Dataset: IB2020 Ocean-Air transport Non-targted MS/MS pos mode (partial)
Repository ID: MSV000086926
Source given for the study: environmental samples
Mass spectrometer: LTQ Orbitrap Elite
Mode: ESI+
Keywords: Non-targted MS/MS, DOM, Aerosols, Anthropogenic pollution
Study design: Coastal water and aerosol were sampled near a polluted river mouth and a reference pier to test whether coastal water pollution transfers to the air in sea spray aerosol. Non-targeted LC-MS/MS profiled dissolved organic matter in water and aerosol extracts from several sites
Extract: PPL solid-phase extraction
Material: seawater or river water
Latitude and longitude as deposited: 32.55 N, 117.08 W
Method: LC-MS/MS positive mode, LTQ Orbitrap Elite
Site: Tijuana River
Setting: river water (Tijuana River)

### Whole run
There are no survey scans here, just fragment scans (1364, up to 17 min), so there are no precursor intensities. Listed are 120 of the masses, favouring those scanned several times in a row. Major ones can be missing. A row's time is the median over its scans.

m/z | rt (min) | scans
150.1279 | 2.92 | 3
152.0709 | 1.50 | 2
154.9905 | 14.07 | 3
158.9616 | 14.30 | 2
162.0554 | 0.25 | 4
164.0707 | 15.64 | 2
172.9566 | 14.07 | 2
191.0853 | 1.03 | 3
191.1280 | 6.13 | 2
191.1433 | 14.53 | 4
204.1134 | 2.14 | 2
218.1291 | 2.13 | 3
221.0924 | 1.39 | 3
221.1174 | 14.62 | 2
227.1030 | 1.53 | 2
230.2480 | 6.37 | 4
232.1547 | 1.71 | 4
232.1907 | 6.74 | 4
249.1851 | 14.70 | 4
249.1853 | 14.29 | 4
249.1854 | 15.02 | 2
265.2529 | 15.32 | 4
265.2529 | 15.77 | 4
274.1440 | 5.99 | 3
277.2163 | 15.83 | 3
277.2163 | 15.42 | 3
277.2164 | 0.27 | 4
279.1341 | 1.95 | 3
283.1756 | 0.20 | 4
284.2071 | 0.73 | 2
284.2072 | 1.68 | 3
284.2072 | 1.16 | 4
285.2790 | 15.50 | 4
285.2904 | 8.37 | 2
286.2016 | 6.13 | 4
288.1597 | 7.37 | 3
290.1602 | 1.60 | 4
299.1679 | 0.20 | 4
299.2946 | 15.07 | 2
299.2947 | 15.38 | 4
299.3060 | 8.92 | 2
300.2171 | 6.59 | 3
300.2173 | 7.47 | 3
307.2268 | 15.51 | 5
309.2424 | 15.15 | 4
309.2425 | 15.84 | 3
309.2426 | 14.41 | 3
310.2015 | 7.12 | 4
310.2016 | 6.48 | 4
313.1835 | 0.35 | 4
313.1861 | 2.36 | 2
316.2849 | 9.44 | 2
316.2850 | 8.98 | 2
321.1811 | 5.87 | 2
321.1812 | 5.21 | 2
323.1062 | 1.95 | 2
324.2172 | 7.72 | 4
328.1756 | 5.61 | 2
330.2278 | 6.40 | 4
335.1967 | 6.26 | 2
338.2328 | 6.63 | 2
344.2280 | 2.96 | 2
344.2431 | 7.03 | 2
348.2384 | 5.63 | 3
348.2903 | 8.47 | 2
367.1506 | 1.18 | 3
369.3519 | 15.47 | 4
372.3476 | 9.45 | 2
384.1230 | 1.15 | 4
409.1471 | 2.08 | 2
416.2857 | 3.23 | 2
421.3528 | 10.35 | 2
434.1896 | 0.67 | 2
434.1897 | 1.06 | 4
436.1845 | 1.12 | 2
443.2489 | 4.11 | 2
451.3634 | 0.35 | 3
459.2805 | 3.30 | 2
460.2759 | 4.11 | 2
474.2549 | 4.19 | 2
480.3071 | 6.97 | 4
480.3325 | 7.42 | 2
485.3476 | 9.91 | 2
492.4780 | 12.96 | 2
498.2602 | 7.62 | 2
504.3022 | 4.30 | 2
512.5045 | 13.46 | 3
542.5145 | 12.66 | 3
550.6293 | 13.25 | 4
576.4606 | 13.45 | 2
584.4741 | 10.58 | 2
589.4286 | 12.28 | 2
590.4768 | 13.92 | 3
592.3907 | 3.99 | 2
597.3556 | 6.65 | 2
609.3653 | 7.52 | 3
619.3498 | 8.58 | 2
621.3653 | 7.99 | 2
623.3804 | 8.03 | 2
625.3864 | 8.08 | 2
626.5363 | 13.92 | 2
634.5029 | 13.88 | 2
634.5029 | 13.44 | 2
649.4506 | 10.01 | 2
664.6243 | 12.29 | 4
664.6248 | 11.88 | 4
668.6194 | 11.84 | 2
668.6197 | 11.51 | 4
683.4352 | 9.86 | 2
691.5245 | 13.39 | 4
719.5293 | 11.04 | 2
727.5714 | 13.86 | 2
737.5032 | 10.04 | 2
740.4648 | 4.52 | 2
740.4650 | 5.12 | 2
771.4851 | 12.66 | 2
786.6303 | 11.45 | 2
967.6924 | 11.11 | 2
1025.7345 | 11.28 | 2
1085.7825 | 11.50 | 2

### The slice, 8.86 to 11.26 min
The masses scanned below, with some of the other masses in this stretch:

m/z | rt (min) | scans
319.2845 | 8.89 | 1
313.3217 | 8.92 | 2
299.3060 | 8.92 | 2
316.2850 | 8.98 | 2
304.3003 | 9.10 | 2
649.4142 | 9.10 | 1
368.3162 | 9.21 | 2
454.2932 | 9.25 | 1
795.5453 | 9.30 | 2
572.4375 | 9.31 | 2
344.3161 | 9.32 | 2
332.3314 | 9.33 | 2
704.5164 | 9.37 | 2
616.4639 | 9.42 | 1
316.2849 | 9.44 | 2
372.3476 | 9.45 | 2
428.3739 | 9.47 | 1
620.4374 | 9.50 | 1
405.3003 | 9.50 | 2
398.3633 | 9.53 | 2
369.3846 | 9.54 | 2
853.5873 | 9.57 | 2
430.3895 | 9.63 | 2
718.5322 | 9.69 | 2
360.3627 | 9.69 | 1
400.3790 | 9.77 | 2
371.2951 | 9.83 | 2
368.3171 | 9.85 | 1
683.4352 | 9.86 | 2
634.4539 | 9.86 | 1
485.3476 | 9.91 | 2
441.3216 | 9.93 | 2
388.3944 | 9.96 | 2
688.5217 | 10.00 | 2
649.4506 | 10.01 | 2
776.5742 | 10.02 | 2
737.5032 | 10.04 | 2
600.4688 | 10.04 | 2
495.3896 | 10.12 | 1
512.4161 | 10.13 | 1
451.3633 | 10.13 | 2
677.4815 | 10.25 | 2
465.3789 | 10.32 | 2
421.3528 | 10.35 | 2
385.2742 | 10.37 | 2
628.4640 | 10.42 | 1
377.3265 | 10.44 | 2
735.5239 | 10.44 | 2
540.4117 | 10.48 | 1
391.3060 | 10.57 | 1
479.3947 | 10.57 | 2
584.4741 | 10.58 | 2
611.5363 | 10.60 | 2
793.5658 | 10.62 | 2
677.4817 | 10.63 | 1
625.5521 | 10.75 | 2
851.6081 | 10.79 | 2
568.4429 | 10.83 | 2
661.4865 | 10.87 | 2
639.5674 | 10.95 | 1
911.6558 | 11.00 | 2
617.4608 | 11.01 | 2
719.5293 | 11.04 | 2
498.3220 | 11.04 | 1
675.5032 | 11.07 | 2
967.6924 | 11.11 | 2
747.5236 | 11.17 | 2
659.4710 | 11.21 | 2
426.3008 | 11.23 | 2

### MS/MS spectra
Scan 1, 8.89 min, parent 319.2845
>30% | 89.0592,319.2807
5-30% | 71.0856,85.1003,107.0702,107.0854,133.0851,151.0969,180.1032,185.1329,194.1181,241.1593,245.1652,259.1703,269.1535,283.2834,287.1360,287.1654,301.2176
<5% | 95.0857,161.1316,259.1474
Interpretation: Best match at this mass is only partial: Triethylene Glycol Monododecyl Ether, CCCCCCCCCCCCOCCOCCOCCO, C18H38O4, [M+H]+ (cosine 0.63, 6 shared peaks). Ranked ion formulas (unconfirmed): C18H39O4+, score 0.45. Small ions: 151.0969 C7H11N4+, 133.0851 C6H13O3+, 107.0854 C8H11+, 107.0702 C4H11O3+, 89.0592 C4H9O2+, 71.0856 C5H11+. Often a marker: 133.0851 (polyethylene glycol unit), 89.0592 (polyethylene glycol unit); isomers are possible.

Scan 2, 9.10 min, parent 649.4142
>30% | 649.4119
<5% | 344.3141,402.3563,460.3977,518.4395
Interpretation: The ion is C31H62NaO12+. Another ion of the same compound would help confirm this.

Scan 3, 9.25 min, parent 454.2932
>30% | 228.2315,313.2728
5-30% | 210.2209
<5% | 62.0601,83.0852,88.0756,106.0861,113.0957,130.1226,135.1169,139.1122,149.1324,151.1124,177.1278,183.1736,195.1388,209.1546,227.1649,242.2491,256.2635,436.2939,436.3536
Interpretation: Lipid: LPE 16:0 (C21H44NO7P, [M+H]+).
Peak assignments:
- 149.1324 = C11H17+
- 183.1736 = C12H23O+
- 210.2209 = C14H28N+
- 228.2315 = C14H30NO+
- 313.2728 = C19H37O3+ (loss of C2H8NO4P)

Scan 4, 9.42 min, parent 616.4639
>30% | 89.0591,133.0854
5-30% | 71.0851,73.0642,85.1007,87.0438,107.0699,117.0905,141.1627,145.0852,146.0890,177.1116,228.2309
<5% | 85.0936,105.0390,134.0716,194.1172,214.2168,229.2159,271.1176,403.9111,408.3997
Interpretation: The ion is C30H66NO11+. Estimated probability 0.99.
Peak assignments:
- 71.0851 = C5H11+
- 73.0642 = C4H9O+
- 85.1007 = C6H13+
- 87.0438 = C4H7O2+
- 89.0591 = C4H9O2+
- 107.0699 = C4H11O3+
- 117.0905 = C6H13O2+
- 133.0854 = C6H13O3+
- 141.1627 = C10H21+
- 145.0852 = C7H13O3+
- 177.1116 = C8H17O4+
- 194.1172 = C11H16NO2+
- 228.2309 = C14H30NO+

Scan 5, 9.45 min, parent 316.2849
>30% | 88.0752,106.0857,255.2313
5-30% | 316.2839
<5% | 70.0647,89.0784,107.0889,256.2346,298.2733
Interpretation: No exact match. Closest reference: Lauryl diethanolamide, CCCCCCCCCCCC(=O)N(CCO)CCO ([M+H]+ 288.2533), shifted by +28.0313 (+C2H4). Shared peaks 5, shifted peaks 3. That gives C18H37NO3 ([M+H]+). Most simply C2H4 more (chain two carbons longer, or two methyls), position undetermined. The scaffold is a hypothesis.
Peak assignments:
- 70.0647 = C4H8N+
- 88.0752 = C4H10NO+
- 106.0857 = C4H12NO2+
- 255.2313 = C16H31O2+ (loss of C2H7NO)
- 298.2733 = C18H36NO2+ (loss of H2O)
- 316.2839 = C18H38NO3+ precursor

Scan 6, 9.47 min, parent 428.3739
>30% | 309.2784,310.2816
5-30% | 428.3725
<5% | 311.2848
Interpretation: [M]+ of C25H50NO4; a weak lead is CCCCCCCCC=CCCCCCCCC(=O)OCC[N+](C)(CCO)CCO or something close to it. Estimated probability 0.59.
Peak assignments:
- 309.2784 = C20H37O2+ (loss of C5H13NO2)
- 428.3725 = C25H50NO4+ precursor

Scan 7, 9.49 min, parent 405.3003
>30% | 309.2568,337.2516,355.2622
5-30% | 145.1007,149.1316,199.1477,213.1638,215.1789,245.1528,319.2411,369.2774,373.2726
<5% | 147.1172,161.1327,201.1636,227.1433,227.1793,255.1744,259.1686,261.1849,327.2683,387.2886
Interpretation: Level 2: methyl (3alpha)-3-hydroxy-12-oxocholan-24-oate | C25H40O4 | [M+H]+ | COC(=O)CCC(C)C1CCC2C3CCC4CC(O)CCC4(C)C3CC(=O)C12C.
Peak assignments:
- 145.1007 = C11H13+
- 147.1172 = C11H15+
- 149.1316 = C11H17+
- 161.1327 = C12H17+
- 199.1477 = C15H19+
- 201.1636 = C15H21+
- 213.1638 = C16H21+ (loss of C9H20O4)
- 215.1789 = C16H23+ (loss of C9H18O4)
- 227.1793 = C17H23+ (loss of C8H18O4)
- 245.1528 = C16H21O2+ (loss of C9H20O2)
- 259.1686 = C17H23O2+ (loss of C8H18O2)
- 309.2568 = C23H33+
- 319.2411 = C24H31+
- 337.2516 = C24H33O+
- 355.2622 = C24H35O2+
- 369.2774 = C25H37O2+ (loss of 2 H2O)
- 373.2726 = C24H37O3+ (loss of CH4O)
- 387.2886 = C25H39O3+ (loss of H2O)

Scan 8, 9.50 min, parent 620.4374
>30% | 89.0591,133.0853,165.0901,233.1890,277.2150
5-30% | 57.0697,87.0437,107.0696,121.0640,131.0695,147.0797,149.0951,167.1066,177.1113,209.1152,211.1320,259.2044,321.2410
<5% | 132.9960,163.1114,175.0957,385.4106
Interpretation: Level 3: related to the [M+NH4]+ ion of Nonoxynol-9, CCCCCCCCCc1ccc(OCCOCCOCCOCCOCCOCCOCCOCCOCCO)cc1, with -CH2 (-14.0157 Da). (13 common, 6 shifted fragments) Formula C32H58O10, [M+NH4]+. Likely change: one CH2 fewer (demethylated form or lower homolog). The link is tentative.
Peak assignments:
- 57.0697 = C4H9+
- 87.0437 = C4H7O2+
- 89.0591 = C4H9O2+
- 107.0696 = C4H11O3+
- 121.0640 = C8H9O+
- 131.0695 = C6H11O3+
- 133.0853 = C6H13O3+
- 147.0797 = C10H11O+
- 149.0951 = C10H13O+
- 163.1114 = C11H15O+
- 165.0901 = C10H13O2+
- 175.0957 = C8H15O4+
- 177.1113 = C8H17O4+
- 211.1320 = C12H19O3+
- 233.1890 = C16H25O+
- 259.2044 = C18H27O+
- 277.2150 = C18H29O2+
- 321.2410 = C20H33O3+

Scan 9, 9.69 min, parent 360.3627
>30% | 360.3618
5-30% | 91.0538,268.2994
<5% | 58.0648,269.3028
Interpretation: Cetalkonium, CCCCCCCCCCCCCCCC[N+](C)(C)Cc1ccccc1 or a close isomer (C25H46N, [M]+). Estimated probability 0.97. Likely class: Benzene and substituted derivatives.
Peak assignments:
- 58.0648 = C3H8N+
- 91.0538 = C7H7+
- 268.2994 = C18H38N+ (loss of C7H8)
- 360.3618 = C25H46N+ precursor

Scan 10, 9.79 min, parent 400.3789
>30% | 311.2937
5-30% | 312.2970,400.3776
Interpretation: [M]+ of C24H50NO3; a weak lead is 2-hydroxyethyl-dimethyl-(2-octadecanoyloxyethyl)azanium, CCCCCCCCCCCCCCCCCC(=O)OCC[N+](C)(C)CCO or something close to it. Estimated probability 0.59.
Peak assignments:
- 311.2937 = C20H39O2+ (loss of C4H11NO)
- 400.3776 = C24H50NO3+ precursor

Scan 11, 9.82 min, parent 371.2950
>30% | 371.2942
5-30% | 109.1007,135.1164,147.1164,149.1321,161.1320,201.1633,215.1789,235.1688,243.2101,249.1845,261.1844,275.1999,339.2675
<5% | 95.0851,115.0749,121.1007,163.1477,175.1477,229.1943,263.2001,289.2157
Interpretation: The ion is C25H39O2+. Estimated probability 1.00. Likely class: Steroids and steroid derivatives.
Peak assignments:
- 95.0851 = C7H11+
- 109.1007 = C8H13+
- 115.0749 = C6H11O2+
- 121.1007 = C9H13+
- 135.1164 = C10H15+
- 147.1164 = C11H15+
- 149.1321 = C11H17+
- 161.1320 = C12H17+
- 163.1477 = C12H19+
- 175.1477 = C13H19+ (loss of C12H20O2)
- 201.1633 = C15H21+ (loss of C10H18O2)
- 215.1789 = C16H23+ (loss of C9H16O2)
- 229.1943 = C17H25+ (loss of C8H14O2)
- 235.1688 = C15H23O2+ (loss of C10H16)
- 243.2101 = C18H27+ (loss of C7H12O2)
- 249.1845 = C16H25O2+ (loss of C9H14)
- 261.1844 = C17H25O2+ (loss of C8H14)
- 263.2001 = C17H27O2+ (loss of C8H12)
- 275.1999 = C18H27O2+ (loss of C7H12)
- 289.2157 = C19H29O2+ (loss of C6H10)
- 339.2675 = C24H35O+ (loss of CH4O)
- 371.2942 = C25H39O2+ precursor

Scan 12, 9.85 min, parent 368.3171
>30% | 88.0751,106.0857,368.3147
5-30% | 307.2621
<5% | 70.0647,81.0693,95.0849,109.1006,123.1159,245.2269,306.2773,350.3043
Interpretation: [M+H]+ of FA 18:2 amide of diethanolamine, C22H41NO3. Estimated probability 0.97.
Peak assignments:
- 70.0647 = C4H8N+
- 88.0751 = C4H10NO+
- 106.0857 = C4H12NO2+
- 307.2621 = C20H35O2+ (loss of C2H7NO)
- 350.3043 = C22H40NO2+ (loss of H2O)
- 368.3147 = C22H42NO3+ precursor

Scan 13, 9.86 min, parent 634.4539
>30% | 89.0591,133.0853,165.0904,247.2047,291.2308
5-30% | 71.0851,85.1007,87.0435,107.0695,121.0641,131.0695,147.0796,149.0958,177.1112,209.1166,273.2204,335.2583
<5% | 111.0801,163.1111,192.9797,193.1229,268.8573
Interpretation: [M+NH4]+ of Nonoxynol-9 (C33H60O10); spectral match. CCCCCCCCCc1ccc(OCCOCCOCCOCCOCCOCCOCCOCCOCCO)cc1.
Peak assignments:
- 71.0851 = C5H11+ (*CCCCC)
- 85.1007 = C6H13+ (*CCCCCC)
- 87.0435 = C4H7O2+
- 89.0591 = C4H9O2+ (*CCOCCO)
- 107.0695 = C4H11O3+ (*OCCOCCO)
- 121.0641 = C8H9O+
- 131.0695 = C6H11O3+
- 133.0853 = C6H13O3+ (*CCOCCOCCO)
- 147.0796 = C10H11O+
- 149.0958 = C10H13O+
- 163.1111 = C11H15O+
- 165.0904 = C10H13O2+
- 177.1112 = C8H17O4+ (*CCOCCOCCOCCO)
- 209.1166 = C12H17O3+
- 247.2047 = C17H27O+ (*CCOc1ccc(CCCCCCCCC)cc1)
- 273.2204 = C19H29O+
- 291.2308 = C19H31O2+ (*CCOCCOc1ccc(CCCCCCCCC)cc1)

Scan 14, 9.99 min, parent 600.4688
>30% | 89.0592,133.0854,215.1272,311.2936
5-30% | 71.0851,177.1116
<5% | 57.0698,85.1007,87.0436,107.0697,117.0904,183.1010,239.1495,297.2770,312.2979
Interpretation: Polidocanol, CCCCCCCCCCCCOCCOCCOCCOCCOCCOCCOCCOCCOCCO or a close isomer (C30H62O10, [M+NH4]+). Estimated probability 0.91.
Peak assignments:
- 71.0851 = C5H11+
- 89.0592 = C4H9O2+
- 133.0854 = C6H13O3+
- 177.1116 = C8H17O4+
- 215.1272 = C11H19O4+
- 311.2936 = C20H39O2+

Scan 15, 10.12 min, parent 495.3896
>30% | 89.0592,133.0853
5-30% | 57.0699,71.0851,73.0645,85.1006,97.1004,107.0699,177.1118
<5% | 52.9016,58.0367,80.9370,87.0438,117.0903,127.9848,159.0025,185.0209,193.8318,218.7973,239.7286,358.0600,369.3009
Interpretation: C26H55O8+; most likely C26H54O8 as [M+H]+. No structure assigned. Estimated probability 0.97. Likely class: Organooxygen compounds.
Peak assignments:
- 57.0699 = C4H9+
- 71.0851 = C5H11+
- 73.0645 = C4H9O+
- 85.1006 = C6H13+
- 89.0592 = C4H9O2+
- 97.1004 = C7H13+
- 107.0699 = C4H11O3+
- 133.0853 = C6H13O3+
- 177.1118 = C8H17O4+
Possible structures for C26H54O8 [M+H]+ (probability):
- Dodecylheptaglycol, CCCCCCCCCCCCOCCOCCOCCOCCOCCOCCOCCO, p=0.50
- not listed, p=0.50

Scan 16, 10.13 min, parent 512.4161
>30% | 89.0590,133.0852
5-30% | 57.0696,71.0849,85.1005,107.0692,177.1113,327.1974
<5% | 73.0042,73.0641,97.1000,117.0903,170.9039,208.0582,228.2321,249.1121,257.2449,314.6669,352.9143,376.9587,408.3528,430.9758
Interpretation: Comes out with scan 15, and the two masses fit one molecule, C26H54O8, as [M+H]+ there and [M+NH4]+ here. That would make the ion C26H58NO8+.
Peak assignments:
- 57.0696 = C4H9+
- 71.0849 = C5H11+
- 73.0641 = C4H9O+
- 85.1005 = C6H13+
- 89.0590 = C4H9O2+
- 97.1000 = C7H13+
- 107.0692 = C4H11O3+
- 133.0852 = C6H13O3+
- 177.1113 = C8H17O4+
Possible structures for C26H54O8 [M+NH4]+ (probability):
- Dodecylheptaglycol, CCCCCCCCCCCCOCCOCCOCCOCCOCCOCCOCCO, p=0.32
- CCCCCCCCCCC(C)OCCOCCOCCOCCOCCOCCOCCO (in silico), p=0.04
- not listed, p=0.64

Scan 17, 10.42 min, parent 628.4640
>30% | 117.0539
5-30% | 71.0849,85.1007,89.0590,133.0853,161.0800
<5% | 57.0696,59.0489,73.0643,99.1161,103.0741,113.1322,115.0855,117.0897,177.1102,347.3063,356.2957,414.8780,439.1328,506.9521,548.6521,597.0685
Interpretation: [M+NH4]+ of C31H62O11; a weak lead is CCCCCCCCCCCCOCCOCCOCCOCCOCCOCCOCCOCCOCC(=O)OC or something close to it. Estimated probability 0.64.
Peak assignments:
- 57.0696 = C4H9+
- 59.0489 = C3H7O+
- 71.0849 = C5H11+
- 85.1007 = C6H13+
- 89.0590 = C4H9O2+
- 117.0539 = C5H9O3+
- 133.0853 = C6H13O3+
- 161.0800 = C7H13O4+

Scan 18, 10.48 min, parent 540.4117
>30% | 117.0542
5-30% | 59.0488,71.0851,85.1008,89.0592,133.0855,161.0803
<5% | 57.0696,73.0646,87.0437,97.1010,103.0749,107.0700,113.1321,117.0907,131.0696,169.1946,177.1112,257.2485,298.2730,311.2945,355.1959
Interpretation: [M+NH4]+ of C27H54O9; probably CCCCCCCCCCCCOCCOCCOCCOCCOCCOCCOCC(=O)OC or a near isomer. Estimated probability 0.75.
Peak assignments:
- 57.0696 = C4H9+
- 59.0488 = C3H7O+
- 71.0851 = C5H11+
- 85.1008 = C6H13+
- 89.0592 = C4H9O2+
- 117.0542 = C5H9O3+
- 133.0855 = C6H13O3+
- 161.0803 = C7H13O4+

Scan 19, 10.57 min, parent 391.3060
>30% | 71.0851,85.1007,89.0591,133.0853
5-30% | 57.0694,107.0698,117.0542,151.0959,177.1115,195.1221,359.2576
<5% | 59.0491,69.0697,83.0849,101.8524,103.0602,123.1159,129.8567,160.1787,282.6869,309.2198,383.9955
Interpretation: Best ion formula, uncertain: C21H43O6+. Estimated probability 0.66.
Peak assignments:
- 57.0694 = C4H9+
- 59.0491 = C3H7O+
- 71.0851 = C5H11+
- 83.0849 = C6H11+
- 85.1007 = C6H13+
- 107.0698 = C4H11O3+
- 117.0542 = C5H9O3+
- 151.0959 = C6H15O4+
- 195.1221 = C8H19O5+ (loss of C13H24O)

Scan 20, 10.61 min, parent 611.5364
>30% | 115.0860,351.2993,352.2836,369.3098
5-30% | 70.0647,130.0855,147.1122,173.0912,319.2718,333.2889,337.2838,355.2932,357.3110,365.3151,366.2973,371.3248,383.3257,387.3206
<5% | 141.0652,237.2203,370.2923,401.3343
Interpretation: [M+H]+ of C36H70N2O5; a weak lead is 5-amino-2-(7-octadecanoyloxytridecanoylamino)pentanoic acid, CCCCCCCCCCCCCCCCCC(=O)OC(CCCCCC)CCCCCC(=O)NC(CCCN)C(=O)O or something close to it. Estimated probability 0.52.
Peak assignments:
- 70.0647 = C4H8N+
- 115.0860 = C5H11N2O+
- 130.0855 = C6H12NO2+
- 147.1122 = C6H15N2O2+
- 173.0912 = C7H13N2O3+
- 333.2889 = C21H37N2O+
- 337.2838 = C20H37N2O2+
- 351.2993 = C21H39N2O2+
- 352.2836 = C21H38NO3+
- 355.2932 = C20H39N2O3+
- 365.3151 = C22H41N2O2+
- 369.3098 = C21H41N2O3+
- 371.3248 = C21H43N2O3+
- 383.3257 = C22H43N2O3+
- 387.3206 = C21H43N2O4+

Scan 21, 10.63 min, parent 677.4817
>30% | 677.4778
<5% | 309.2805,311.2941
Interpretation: [M+Na]+ of C34H70O11; a weak lead is CCCCCCCCCCCCCCOCCOCCOCCOCCOCCOCCOCCOCCOCCOCCO or something close to it. Estimated probability 0.55. Likely class: Organooxygen compounds. Another ion of the same compound would help confirm this.
Peak assignments:
- 311.2941 = C20H39O2+
- 677.4778 = C34H70NaO11+ precursor

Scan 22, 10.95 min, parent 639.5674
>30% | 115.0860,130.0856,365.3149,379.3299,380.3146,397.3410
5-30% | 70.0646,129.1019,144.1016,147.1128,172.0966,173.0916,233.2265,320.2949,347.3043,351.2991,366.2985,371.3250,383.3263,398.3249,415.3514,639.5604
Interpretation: [M+H]+ of C38H74N2O5; a weak lead is 5-amino-2-(7-icosanoyloxytridecanoylamino)pentanoic acid, CCCCCCCCCCCCCCCCCCCC(=O)OC(CCCCCC)CCCCCC(=O)NC(CCCN)C(=O)O or something close to it. Estimated probability 0.52.
Peak assignments:
- 70.0646 = C4H8N+
- 115.0860 = C5H11N2O+
- 129.1019 = C6H13N2O+
- 130.0856 = C6H12NO2+
- 144.1016 = C7H14NO2+
- 147.1128 = C6H15N2O2+
- 172.0966 = C8H14NO3+
- 173.0916 = C7H13N2O3+
- 347.3043 = C22H39N2O+
- 351.2991 = C21H39N2O2+
- 365.3149 = C22H41N2O2+
- 366.2985 = C22H40NO3+
- 371.3250 = C21H43N2O3+
- 379.3299 = C23H43N2O2+
- 380.3146 = C23H42NO3+
- 383.3263 = C22H43N2O3+
- 397.3410 = C23H45N2O3+
- 398.3249 = C23H44NO4+
- 415.3514 = C23H47N2O4+
- 639.5604 = C38H75N2O5+ precursor

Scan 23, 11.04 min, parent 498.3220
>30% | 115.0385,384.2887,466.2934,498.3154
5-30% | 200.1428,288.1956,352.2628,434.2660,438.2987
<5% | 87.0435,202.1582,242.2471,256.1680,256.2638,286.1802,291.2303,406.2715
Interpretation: The ion is C30H44NO5+. Estimated probability 0.99.
Peak assignments:
- 87.0435 = C4H7O2+
- 115.0385 = C5H7O3+
- 200.1428 = C14H18N+
- 288.1956 = C18H26NO2+
- 352.2628 = C24H34NO+ (loss of C6H10O4)
- 384.2887 = C25H38NO2+ (loss of C5H6O3)
- 434.2660 = C28H36NO3+
- 438.2987 = C28H40NO3+ (loss of C2H4O2)
- 466.2934 = C29H40NO4+ (loss of CH4O)
- 498.3154 = C30H44NO5+ precursor

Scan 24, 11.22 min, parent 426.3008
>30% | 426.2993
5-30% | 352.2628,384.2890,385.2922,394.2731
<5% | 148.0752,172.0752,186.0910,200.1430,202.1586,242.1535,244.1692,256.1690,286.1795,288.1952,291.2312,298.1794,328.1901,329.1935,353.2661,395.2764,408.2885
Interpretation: C27H40NO3+; most likely C27H39NO3 as [M+H]+. No structure assigned. Estimated probability 0.80.
Peak assignments:
- 148.0752 = C9H10NO+
- 172.0752 = C11H10NO+
- 200.1430 = C14H18N+
- 202.1586 = C14H20N+
- 242.1535 = C16H20NO+ (loss of C11H20O2)
- 244.1692 = C16H22NO+ (loss of C11H18O2)
- 256.1690 = C17H22NO+ (loss of C10H18O2)
- 286.1795 = C18H24NO2+ (loss of C9H16O)
- 288.1952 = C18H26NO2+ (loss of C9H14O)
- 291.2312 = C19H31O2+ (loss of C8H9NO)
- 298.1794 = C19H24NO2+ (loss of C8H16O)
- 328.1901 = C20H26NO3+ (loss of C7H14)
- 352.2628 = C24H34NO+ (loss of C3H6O2)
- 384.2890 = C25H38NO2+ (loss of C2H2O)
- 394.2731 = C26H36NO2+ (loss of CH4O)
- 408.2885 = C27H38NO2+ (loss of H2O)
- 426.2993 = C27H40NO3+ precursor

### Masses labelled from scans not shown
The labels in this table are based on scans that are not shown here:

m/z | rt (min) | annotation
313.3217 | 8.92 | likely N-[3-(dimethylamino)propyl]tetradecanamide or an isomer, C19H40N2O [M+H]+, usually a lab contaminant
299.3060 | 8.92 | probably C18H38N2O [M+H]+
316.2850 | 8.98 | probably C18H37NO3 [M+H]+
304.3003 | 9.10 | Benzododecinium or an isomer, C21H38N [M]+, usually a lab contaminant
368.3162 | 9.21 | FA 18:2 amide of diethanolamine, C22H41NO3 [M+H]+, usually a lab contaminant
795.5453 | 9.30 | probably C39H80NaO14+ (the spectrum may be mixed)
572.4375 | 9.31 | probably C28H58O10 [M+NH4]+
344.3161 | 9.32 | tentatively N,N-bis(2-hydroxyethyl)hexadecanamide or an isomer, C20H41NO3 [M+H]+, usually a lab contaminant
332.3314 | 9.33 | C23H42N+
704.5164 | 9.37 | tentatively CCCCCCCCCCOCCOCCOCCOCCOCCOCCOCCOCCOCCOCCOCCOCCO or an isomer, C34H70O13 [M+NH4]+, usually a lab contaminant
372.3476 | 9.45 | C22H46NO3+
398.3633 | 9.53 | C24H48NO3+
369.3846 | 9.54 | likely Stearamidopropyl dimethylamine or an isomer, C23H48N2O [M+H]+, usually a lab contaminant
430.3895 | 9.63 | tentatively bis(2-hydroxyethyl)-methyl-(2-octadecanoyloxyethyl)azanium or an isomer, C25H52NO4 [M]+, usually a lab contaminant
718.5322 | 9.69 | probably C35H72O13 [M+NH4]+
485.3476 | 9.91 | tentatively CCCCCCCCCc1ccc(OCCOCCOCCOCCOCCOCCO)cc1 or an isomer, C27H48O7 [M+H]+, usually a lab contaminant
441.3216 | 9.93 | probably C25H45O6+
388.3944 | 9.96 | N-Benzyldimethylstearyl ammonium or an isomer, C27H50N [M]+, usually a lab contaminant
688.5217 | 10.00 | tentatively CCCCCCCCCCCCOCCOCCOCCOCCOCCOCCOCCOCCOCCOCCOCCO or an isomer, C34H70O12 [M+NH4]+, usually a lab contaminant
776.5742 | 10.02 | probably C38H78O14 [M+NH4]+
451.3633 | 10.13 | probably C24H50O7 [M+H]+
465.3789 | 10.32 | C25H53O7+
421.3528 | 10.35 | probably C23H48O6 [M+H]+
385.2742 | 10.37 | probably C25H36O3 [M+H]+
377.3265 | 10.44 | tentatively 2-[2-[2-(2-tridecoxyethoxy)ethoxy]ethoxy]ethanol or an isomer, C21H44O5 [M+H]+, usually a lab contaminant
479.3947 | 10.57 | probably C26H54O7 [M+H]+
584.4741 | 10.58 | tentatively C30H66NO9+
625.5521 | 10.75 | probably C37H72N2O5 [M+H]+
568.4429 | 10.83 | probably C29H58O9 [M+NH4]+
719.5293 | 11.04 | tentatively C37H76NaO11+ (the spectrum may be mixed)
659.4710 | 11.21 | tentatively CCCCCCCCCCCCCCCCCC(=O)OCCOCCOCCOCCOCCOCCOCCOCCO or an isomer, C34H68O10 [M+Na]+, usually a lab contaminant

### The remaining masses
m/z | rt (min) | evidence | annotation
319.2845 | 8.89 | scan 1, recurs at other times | unlabelled (perhaps background, or a peak's tail)
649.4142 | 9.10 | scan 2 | probably C31H62NaO12+
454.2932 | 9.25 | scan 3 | LPE 16:0, C21H44NO7P [M+H]+
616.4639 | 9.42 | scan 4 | C30H66NO11+
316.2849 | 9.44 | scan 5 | probably C18H37NO3 [M+H]+
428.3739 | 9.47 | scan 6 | tentatively CCCCCCCCC=CCCCCCCCC(=O)OCC[N+](C)(CCO)CCO or an isomer, C25H50NO4 [M]+, usually a lab contaminant
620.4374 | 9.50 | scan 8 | probably C32H58O10 [M+NH4]+
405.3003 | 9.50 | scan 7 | putatively methyl (3alpha)-3-hydroxy-12-oxocholan-24-oate, C25H40O4 [M+H]+
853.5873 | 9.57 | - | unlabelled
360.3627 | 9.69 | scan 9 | Cetalkonium or an isomer, C25H46N [M]+, usually a lab contaminant
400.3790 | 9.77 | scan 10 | tentatively 2-hydroxyethyl-dimethyl-(2-octadecanoyloxyethyl)azanium or an isomer, C24H50NO3 [M]+, usually a lab contaminant
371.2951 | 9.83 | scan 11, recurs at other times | C25H39O2+ (perhaps background, or a peak's tail)
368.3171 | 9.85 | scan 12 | FA 18:2 amide of diethanolamine, C22H41NO3 [M+H]+, usually a lab contaminant
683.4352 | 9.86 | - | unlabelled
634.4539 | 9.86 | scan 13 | putatively Nonoxynol-9, C33H60O10 [M+NH4]+, usually a lab contaminant
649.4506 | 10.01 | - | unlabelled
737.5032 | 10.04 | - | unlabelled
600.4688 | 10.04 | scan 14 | Polidocanol or an isomer, C30H62O10 [M+NH4]+, usually a lab contaminant
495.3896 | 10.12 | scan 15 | probably C26H54O8 [M+H]+
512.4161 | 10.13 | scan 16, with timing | probably [M+NH4]+ of the molecule that gives 495.3896 (C26H54O8)
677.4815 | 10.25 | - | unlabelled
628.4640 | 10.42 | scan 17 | tentatively CCCCCCCCCCCCOCCOCCOCCOCCOCCOCCOCCOCCOCC(=O)OC or an isomer, C31H62O11 [M+NH4]+, usually a lab contaminant
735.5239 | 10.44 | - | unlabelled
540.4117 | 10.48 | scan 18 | likely CCCCCCCCCCCCOCCOCCOCCOCCOCCOCCOCC(=O)OC or an isomer, C27H54O9 [M+NH4]+, usually a lab contaminant
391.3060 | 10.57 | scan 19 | tentatively C21H43O6+
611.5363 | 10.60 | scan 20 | tentatively 5-amino-2-(7-octadecanoyloxytridecanoylamino)pentanoic acid or an isomer, C36H70N2O5 [M+H]+
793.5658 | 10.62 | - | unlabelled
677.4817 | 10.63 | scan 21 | tentatively CCCCCCCCCCCCCCOCCOCCOCCOCCOCCOCCOCCOCCOCCOCCO or an isomer, C34H70O11 [M+Na]+, usually a lab contaminant
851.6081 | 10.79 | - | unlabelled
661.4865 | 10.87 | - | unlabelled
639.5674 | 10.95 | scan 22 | tentatively 5-amino-2-(7-icosanoyloxytridecanoylamino)pentanoic acid or an isomer, C38H74N2O5 [M+H]+
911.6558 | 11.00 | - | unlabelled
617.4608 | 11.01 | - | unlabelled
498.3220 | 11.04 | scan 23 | C30H44NO5+
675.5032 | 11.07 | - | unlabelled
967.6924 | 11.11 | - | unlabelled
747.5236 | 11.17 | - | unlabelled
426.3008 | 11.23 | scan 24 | probably C27H39NO3 [M+H]+

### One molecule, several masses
- At 10.12 min, 2 masses probably come from one molecule, C26H54O8: 495.3896 [M+H]+ and 512.4161 [M+NH4]+.